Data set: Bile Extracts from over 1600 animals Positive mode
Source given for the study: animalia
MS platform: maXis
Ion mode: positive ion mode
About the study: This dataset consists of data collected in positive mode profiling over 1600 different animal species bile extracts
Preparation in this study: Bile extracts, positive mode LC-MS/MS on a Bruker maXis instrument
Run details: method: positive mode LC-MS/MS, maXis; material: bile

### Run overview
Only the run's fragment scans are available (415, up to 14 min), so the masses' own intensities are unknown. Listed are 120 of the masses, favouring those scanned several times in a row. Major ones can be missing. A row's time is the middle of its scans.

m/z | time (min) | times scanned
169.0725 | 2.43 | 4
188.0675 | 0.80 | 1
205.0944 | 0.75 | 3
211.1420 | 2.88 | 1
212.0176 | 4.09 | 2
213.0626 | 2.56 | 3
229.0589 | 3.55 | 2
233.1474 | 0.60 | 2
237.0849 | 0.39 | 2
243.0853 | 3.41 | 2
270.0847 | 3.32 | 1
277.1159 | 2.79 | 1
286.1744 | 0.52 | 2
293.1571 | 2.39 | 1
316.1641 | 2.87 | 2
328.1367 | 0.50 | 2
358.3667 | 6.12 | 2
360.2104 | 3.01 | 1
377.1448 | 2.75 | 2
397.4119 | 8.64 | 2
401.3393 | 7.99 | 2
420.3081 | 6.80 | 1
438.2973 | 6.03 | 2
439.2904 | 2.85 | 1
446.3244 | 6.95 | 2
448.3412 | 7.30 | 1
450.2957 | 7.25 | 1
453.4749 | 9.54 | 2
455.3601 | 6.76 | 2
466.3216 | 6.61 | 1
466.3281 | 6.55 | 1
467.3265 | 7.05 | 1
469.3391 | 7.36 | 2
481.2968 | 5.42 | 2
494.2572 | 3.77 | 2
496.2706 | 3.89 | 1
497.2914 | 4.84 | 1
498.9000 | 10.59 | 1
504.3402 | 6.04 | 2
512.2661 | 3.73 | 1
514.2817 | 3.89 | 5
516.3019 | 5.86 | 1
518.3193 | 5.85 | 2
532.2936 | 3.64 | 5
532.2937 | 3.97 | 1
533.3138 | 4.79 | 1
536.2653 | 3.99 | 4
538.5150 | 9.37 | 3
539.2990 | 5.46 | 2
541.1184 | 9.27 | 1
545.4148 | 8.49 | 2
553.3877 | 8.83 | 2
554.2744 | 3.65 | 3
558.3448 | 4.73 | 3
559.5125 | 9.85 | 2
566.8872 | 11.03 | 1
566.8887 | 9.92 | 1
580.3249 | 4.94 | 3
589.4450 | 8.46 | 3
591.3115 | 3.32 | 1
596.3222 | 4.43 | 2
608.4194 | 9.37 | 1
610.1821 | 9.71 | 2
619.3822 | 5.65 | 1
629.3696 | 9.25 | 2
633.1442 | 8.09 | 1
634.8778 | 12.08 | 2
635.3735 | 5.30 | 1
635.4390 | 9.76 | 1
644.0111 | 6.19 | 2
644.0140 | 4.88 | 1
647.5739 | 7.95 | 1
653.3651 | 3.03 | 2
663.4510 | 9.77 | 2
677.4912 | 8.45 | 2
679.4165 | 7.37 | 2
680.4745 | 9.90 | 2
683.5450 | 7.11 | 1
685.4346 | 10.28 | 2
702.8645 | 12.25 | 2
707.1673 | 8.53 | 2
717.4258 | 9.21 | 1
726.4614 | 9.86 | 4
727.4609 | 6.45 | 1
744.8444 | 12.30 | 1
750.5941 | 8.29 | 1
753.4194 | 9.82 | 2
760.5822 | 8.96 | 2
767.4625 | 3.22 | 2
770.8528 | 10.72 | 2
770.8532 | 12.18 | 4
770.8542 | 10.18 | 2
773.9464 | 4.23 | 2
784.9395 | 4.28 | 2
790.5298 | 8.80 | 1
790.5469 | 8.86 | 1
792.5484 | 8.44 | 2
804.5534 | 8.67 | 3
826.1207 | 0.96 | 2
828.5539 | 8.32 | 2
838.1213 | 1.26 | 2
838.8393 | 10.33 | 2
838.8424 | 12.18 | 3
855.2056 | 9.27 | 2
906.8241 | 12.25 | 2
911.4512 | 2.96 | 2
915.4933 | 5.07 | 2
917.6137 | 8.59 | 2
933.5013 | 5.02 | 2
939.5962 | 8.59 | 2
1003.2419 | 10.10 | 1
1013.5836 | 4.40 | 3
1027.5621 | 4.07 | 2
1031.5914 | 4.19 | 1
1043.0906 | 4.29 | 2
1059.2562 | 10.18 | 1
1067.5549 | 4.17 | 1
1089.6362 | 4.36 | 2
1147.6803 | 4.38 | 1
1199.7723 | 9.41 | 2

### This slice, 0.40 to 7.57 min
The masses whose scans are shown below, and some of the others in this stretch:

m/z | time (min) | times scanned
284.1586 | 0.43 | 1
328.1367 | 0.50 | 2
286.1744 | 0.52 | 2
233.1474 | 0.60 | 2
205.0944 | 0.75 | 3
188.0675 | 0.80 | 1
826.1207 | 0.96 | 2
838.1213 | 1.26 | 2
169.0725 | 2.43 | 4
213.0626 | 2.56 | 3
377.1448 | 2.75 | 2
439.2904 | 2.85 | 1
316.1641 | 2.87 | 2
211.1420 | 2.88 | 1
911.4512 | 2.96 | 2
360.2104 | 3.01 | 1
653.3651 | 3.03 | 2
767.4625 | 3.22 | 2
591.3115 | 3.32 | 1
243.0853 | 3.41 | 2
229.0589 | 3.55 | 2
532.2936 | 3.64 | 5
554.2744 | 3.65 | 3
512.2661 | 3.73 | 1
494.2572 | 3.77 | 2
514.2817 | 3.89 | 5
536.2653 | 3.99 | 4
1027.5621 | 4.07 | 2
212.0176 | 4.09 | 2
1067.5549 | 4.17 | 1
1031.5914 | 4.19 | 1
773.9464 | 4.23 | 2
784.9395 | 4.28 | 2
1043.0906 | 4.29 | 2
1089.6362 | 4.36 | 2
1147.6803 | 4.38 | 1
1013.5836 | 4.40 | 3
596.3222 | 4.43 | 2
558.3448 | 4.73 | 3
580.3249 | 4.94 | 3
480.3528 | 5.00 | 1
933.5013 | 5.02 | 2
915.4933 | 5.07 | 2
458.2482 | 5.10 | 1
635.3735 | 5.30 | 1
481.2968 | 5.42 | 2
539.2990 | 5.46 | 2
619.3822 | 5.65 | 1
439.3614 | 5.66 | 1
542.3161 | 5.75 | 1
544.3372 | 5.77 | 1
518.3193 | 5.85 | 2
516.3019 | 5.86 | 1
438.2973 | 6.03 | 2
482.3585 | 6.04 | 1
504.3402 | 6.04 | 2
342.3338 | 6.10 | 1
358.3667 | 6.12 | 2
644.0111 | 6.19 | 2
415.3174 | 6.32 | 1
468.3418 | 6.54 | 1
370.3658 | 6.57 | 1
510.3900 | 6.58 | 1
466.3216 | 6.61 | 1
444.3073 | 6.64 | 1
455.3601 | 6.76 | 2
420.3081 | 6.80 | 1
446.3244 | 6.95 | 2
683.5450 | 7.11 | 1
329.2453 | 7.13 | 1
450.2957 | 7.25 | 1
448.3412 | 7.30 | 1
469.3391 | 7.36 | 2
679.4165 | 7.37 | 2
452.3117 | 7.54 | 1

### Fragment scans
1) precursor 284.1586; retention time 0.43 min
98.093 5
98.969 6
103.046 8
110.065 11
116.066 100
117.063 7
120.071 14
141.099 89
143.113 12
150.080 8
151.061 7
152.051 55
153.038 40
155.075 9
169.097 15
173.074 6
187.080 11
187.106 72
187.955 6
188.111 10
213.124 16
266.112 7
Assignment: Ion formula probably C13H22N3O4+. Some main peaks are unassigned, so the spectrum may be mixed.

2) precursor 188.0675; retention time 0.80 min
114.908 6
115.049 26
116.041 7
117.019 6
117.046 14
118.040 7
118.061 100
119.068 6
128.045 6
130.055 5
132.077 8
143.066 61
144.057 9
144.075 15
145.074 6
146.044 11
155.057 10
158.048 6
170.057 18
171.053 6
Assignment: The ion is C9H11NNaO2+. This ion alone may not settle the call.

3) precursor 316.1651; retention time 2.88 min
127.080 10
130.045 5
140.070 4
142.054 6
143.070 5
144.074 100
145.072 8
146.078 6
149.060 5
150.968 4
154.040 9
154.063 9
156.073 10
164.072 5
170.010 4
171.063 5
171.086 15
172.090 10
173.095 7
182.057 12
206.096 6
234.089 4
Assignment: The ion is C17H22N3O3+. This scan alone may not settle the call. Some main peaks are unassigned, so the spectrum may be mixed.

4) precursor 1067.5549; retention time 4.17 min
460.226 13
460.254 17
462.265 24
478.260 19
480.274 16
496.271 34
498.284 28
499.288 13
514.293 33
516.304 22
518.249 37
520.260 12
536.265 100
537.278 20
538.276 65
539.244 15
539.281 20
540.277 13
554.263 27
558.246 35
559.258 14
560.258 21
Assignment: Ion formula probably C52H88N2NaO15S2+. This ion alone may not settle the call. Some main peaks are unassigned, so the spectrum may be mixed.

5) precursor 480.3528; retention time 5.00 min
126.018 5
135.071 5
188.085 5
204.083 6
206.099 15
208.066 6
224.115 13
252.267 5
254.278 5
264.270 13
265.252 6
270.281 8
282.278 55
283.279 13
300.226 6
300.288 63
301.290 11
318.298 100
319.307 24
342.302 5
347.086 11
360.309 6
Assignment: Tentatively the lipid HexSPB 18:0;O3 (C24H49NO8, [M+H]+). Confidence 0.56.
Annotated peaks: 360.309: C20H42NO4+ | 342.302: C20H40NO3+ | 318.298: C18H40NO3+ | 300.288: C18H38NO2+ | 282.278: C18H36NO+ | 270.281: C17H36NO+ | 252.267: C17H34N+ | 224.115: C8H18NO6+ | 126.018: C5H4NO3+

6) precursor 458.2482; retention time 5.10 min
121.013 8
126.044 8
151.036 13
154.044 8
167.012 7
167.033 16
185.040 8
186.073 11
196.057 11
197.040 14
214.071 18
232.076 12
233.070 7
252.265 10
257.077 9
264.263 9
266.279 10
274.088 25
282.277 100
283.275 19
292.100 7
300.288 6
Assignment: Candidate ion formulas, none certain: C21H36N3O8+ 0.13.

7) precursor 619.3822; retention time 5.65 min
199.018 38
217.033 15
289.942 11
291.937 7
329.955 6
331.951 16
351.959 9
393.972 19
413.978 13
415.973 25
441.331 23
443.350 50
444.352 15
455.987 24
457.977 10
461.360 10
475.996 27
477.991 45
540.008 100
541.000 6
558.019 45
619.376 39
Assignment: Ion formula probably C33H56NaO9+. Some main peaks are unassigned, so the spectrum may be mixed.

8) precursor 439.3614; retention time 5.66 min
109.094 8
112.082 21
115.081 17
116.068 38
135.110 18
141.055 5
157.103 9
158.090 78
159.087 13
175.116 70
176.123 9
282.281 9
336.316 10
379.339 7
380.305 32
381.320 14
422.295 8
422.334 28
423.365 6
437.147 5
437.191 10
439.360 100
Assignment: Likely formula C24H46N4O3 ([M+H]+, ion C24H47N4O3+). Confidence 0.80.
Annotated peaks: 439.360: precursor | 422.334: C24H44N3O3+ loss of NH3 | 381.320: C21H41N4O2+ loss of C3H6O | 379.339: C22H43N4O+ loss of C2H4O2 | 282.281: C18H36NO+ | 159.087: C5H11N4O2+ | 158.090: C6H12N3O2+ | 141.055: C7H9O3+

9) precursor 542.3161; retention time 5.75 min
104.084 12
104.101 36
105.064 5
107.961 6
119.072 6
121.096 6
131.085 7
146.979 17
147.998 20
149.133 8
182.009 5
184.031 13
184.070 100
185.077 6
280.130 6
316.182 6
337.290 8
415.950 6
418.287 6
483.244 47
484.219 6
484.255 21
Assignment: Ion formula probably C26H50NNaO7P+. Confidence 0.71. Class: Glycerophospholipids. This scan alone may not settle the call.
Annotated peaks: 483.244: C23H41NaO7P+ loss of C3H9N | 185.077: C7H14NaO4+ | 149.133: C11H17+

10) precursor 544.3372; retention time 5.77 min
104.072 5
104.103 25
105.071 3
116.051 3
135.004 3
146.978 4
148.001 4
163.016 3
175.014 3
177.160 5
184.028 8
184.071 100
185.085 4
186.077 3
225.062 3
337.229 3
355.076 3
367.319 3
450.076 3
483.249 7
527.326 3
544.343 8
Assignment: Ion formula probably C28H51NO7P+. This scan alone may not settle the call. Confidence 0.90.
Annotated peaks: 544.343: precursor | 104.072: C4H10NO2+

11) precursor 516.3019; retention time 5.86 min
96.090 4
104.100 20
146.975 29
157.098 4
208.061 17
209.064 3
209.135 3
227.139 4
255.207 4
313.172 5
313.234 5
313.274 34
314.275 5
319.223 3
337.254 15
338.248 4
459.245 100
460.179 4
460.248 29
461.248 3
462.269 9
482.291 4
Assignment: [M+H]+ of C26H45NO7S; a weak lead is Taurocholic acid, CC(CCC(=O)NCCS(=O)(=O)O)C1CCC2C3C(O)CC4CC(O)CCC4(C)C3CC(O)C12C or something close to it. This scan alone may not settle the call. Confidence 0.56.
Annotated peaks: 462.269: C26H40NO4S+ loss of 3 H2O | 459.245: C23H39O7S+ loss of C3H7N | 313.274: C19H37O3+ | 313.234: C18H33O4+ | 208.061: C10H10NO4+ | 146.975: C4H3O4S+

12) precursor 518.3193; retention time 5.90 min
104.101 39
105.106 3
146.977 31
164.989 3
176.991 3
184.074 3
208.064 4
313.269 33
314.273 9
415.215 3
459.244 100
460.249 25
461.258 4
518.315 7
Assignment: Tentatively the lipid LPC 16:0 (C24H50NO7P, [M+Na]+).

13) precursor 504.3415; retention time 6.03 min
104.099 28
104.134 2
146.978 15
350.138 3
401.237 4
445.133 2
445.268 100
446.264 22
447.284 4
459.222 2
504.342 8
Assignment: Ion formula probably C24H52NNaO6P+. Confidence 0.62.
Annotated peaks: 504.342: precursor | 446.264: C20H42NNaO6P+ loss of C4H10 | 445.268: C21H43NaO6P+ loss of C3H9N

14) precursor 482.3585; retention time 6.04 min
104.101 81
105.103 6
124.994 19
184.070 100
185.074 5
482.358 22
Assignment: The ion is C24H53NO6P+. This scan alone may not settle the call. Some main peaks are unassigned, so the spectrum may be mixed.

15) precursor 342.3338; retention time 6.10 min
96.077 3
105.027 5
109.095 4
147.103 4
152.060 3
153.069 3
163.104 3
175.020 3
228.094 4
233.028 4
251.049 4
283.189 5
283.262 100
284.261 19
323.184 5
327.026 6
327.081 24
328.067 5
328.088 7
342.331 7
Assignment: [M]+ of C21H44NO2; a weak lead is hexadecanoylcholine, CCCCCCCCCCCCCCCC(=O)OCC[N+](C)(C)C or something close to it. Confidence 0.67.
Annotated peaks: 284.261: C17H34NO2+ loss of C4H10 | 283.262: C18H35O2+ loss of C3H9N

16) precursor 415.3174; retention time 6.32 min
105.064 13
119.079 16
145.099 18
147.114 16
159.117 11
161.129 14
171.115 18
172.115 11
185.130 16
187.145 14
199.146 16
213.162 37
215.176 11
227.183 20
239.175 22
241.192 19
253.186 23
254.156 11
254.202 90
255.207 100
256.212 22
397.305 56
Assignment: The ion is C27H43O3+. Some main peaks are unassigned, so the spectrum may be mixed.

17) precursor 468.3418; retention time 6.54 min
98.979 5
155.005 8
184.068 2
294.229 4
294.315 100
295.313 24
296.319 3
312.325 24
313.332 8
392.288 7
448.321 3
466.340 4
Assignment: Likely the lipid LPE O-18:0 (C23H50NO6P, [M+H]+). Confidence 0.87.
Annotated peaks: 392.288: C20H43NO4P+ loss of C3H8O2 | 312.325: C20H42NO+ | 294.315: C20H40N+

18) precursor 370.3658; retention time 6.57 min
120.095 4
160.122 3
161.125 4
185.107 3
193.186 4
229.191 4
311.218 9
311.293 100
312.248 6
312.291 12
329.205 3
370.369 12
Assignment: [M]+ of C23H48NO2; a weak lead is Choline stearate, CCCCCCCCCCCCCCCCCC(=O)OCC[N+](C)(C)C or something close to it. This scan alone may not settle the call. Confidence 0.69.
Annotated peaks: 370.369: precursor | 312.291: C19H38NO2+ loss of C4H10 | 311.293: C20H39O2+ loss of C3H9N

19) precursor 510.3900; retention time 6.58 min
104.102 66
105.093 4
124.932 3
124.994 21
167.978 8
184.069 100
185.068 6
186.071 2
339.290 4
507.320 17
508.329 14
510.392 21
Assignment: The ion is C26H57NO6P+. This scan alone may not settle the call. Some main peaks are unassigned, so the spectrum may be mixed.

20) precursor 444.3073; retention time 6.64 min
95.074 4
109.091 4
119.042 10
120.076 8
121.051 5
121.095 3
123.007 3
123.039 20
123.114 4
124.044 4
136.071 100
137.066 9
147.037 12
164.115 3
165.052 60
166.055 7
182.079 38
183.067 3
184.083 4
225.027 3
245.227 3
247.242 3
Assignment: Ion formula probably C27H42NO4+. This scan alone may not settle the call. Some main peaks are unassigned, so the spectrum may be mixed.

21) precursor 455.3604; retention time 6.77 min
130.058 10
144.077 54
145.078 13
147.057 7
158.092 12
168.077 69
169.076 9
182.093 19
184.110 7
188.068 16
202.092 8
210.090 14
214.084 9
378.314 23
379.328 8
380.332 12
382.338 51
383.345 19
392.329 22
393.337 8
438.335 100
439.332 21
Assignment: Neutral losses: NH3 to 438.335, C2H5NO2 to 380.332. Candidate ion formulas, none certain: C24H47N4O4+ 0.30; C27H48N2NaO2+ 0.08.

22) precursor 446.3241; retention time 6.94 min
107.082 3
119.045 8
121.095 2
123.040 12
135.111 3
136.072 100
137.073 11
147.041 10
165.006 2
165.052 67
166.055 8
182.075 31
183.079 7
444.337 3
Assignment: The ion is C27H44NO4+. This scan alone may not settle the call. Some main peaks are unassigned, so the spectrum may be mixed.

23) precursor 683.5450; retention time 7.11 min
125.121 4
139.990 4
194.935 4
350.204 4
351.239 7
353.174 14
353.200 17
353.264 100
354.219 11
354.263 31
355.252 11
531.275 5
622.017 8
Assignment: The ion is C38H76NaO8+. This scan alone may not settle the call. Confidence 0.93.
Annotated peaks: 351.239: C17H35O7+

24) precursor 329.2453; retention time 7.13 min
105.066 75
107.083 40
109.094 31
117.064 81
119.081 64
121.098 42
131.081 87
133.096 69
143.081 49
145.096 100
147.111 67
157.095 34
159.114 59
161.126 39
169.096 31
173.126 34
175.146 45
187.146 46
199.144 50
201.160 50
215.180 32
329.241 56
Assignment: Low-mass fragments fit 147.111 C6H15N2O2+, 117.064 C4H9N2O2+. Candidate ion formulas, none certain: C17H33N2O4+ 0.10.

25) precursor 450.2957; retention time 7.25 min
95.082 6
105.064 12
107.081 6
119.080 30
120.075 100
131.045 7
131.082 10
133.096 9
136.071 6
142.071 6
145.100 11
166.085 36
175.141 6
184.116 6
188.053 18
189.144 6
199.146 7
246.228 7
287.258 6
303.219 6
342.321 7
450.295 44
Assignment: The ion is C27H41NNaO3+. This ion alone may not settle the call.

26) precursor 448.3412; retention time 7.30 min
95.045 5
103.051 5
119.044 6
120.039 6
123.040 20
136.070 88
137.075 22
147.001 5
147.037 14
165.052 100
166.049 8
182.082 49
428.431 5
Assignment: The ion is C27H46NO4+. Confidence 0.98. Class: Carboxylic acids and derivatives. This scan alone may not settle the call.
Annotated peaks: 182.082: C9H12NO3+ | 166.049: C8H8NO3+ | 165.052: C9H9O3+

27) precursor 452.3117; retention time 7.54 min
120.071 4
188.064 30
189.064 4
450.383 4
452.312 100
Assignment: The ion is C27H43NNaO3+. This ion alone may not settle the call.

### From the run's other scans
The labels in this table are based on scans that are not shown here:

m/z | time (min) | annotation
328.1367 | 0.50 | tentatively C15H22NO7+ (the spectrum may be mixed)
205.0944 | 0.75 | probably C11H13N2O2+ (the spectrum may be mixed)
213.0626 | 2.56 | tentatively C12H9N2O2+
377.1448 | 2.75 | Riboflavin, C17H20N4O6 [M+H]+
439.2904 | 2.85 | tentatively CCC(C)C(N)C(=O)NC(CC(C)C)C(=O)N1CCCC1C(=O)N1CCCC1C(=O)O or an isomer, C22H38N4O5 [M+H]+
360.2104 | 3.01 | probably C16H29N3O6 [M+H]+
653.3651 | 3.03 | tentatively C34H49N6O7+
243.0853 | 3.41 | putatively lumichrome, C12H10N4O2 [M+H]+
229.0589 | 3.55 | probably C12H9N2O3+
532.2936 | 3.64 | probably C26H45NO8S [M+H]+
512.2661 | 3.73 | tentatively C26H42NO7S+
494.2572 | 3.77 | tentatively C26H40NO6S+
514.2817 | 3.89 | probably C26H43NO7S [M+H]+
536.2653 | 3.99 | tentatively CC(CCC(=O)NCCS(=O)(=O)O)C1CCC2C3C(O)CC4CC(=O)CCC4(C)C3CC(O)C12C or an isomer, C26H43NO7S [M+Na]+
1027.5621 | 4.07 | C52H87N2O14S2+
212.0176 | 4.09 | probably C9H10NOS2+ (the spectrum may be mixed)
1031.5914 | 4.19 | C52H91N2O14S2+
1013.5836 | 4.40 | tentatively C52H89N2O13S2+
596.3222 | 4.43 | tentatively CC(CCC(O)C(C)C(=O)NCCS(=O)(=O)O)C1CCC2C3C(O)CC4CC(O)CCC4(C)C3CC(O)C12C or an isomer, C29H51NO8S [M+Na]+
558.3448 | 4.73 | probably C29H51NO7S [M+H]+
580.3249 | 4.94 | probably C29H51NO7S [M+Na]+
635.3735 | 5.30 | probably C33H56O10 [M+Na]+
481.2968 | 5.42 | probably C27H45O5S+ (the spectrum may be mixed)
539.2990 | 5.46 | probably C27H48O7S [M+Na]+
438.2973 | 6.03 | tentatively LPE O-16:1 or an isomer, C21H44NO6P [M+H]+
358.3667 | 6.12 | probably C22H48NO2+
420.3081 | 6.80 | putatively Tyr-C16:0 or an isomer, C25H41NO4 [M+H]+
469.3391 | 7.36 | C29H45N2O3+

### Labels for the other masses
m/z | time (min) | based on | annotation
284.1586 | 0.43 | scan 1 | tentatively C13H22N3O4+ (the spectrum may be mixed)
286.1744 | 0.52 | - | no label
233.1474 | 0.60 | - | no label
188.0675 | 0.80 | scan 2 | probably C9H11NNaO2+
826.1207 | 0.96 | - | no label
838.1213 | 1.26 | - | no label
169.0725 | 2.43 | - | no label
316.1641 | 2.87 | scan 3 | probably C17H22N3O3+ (the spectrum may be mixed)
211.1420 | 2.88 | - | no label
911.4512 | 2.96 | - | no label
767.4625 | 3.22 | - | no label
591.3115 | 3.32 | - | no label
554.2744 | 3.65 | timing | probably [M+Na]+ of the molecule that gives 532.2936 (C26H45NO8S)
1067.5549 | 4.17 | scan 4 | tentatively C52H88N2NaO15S2+ (the spectrum may be mixed)
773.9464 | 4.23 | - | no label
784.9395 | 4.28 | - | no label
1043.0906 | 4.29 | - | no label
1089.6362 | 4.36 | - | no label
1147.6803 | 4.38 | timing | probably [2M+H]+ of the molecule that gives 596.3222 (C29H51NO8S)
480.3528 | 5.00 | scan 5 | tentatively HexSPB 18:0;O3, C24H49NO8 [M+H]+
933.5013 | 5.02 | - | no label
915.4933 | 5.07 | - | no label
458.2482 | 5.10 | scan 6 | no label
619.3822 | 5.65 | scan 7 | tentatively C33H56NaO9+ (the spectrum may be mixed)
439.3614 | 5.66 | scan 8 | probably C24H46N4O3 [M+H]+
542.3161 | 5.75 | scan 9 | tentatively C26H50NNaO7P+
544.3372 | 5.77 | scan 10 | tentatively C28H51NO7P+
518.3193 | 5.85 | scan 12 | tentatively LPC 16:0, C24H50NO7P [M+Na]+
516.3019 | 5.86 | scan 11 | tentatively Taurocholic acid or an isomer, C26H45NO7S [M+H]+
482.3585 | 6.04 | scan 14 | probably C24H53NO6P+ (the spectrum may be mixed)
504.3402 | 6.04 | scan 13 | tentatively C24H52NNaO6P+
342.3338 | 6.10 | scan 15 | tentatively hexadecanoylcholine or an isomer, C21H44NO2 [M]+
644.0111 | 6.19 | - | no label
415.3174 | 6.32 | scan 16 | probably C27H43O3+ (the spectrum may be mixed)
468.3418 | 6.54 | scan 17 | likely LPE O-18:0, C23H50NO6P [M+H]+
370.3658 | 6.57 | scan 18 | tentatively Choline stearate or an isomer, C23H48NO2 [M]+
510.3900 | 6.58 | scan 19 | probably C26H57NO6P+ (the spectrum may be mixed)
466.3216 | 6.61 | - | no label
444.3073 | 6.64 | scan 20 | tentatively C27H42NO4+ (the spectrum may be mixed)
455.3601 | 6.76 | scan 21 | no label
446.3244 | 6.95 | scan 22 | probably C27H44NO4+ (the spectrum may be mixed)
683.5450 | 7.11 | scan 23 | probably C38H76NaO8+
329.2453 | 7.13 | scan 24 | no label
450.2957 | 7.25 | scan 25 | probably C27H41NNaO3+
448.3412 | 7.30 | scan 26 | probably C27H46NO4+
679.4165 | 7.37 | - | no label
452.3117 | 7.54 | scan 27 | probably C27H43NNaO3+

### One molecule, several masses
- At 3.64 min, 2 masses probably come from one molecule, C26H45NO8S: 532.2936 [M+H]+ and 554.2744 [M+Na]+.
- At 4.43 min, 2 masses probably come from one molecule, tentatively CC(CCC(O)C(C)C(=O)NCCS(=O)(=O)O)C1CCC2C3C(O)CC4CC(O)CCC4(C)C3CC(O)C12C or an isomer (C29H51NO8S): 596.3222 [M+Na]+ and 1147.6803 [2M+H]+.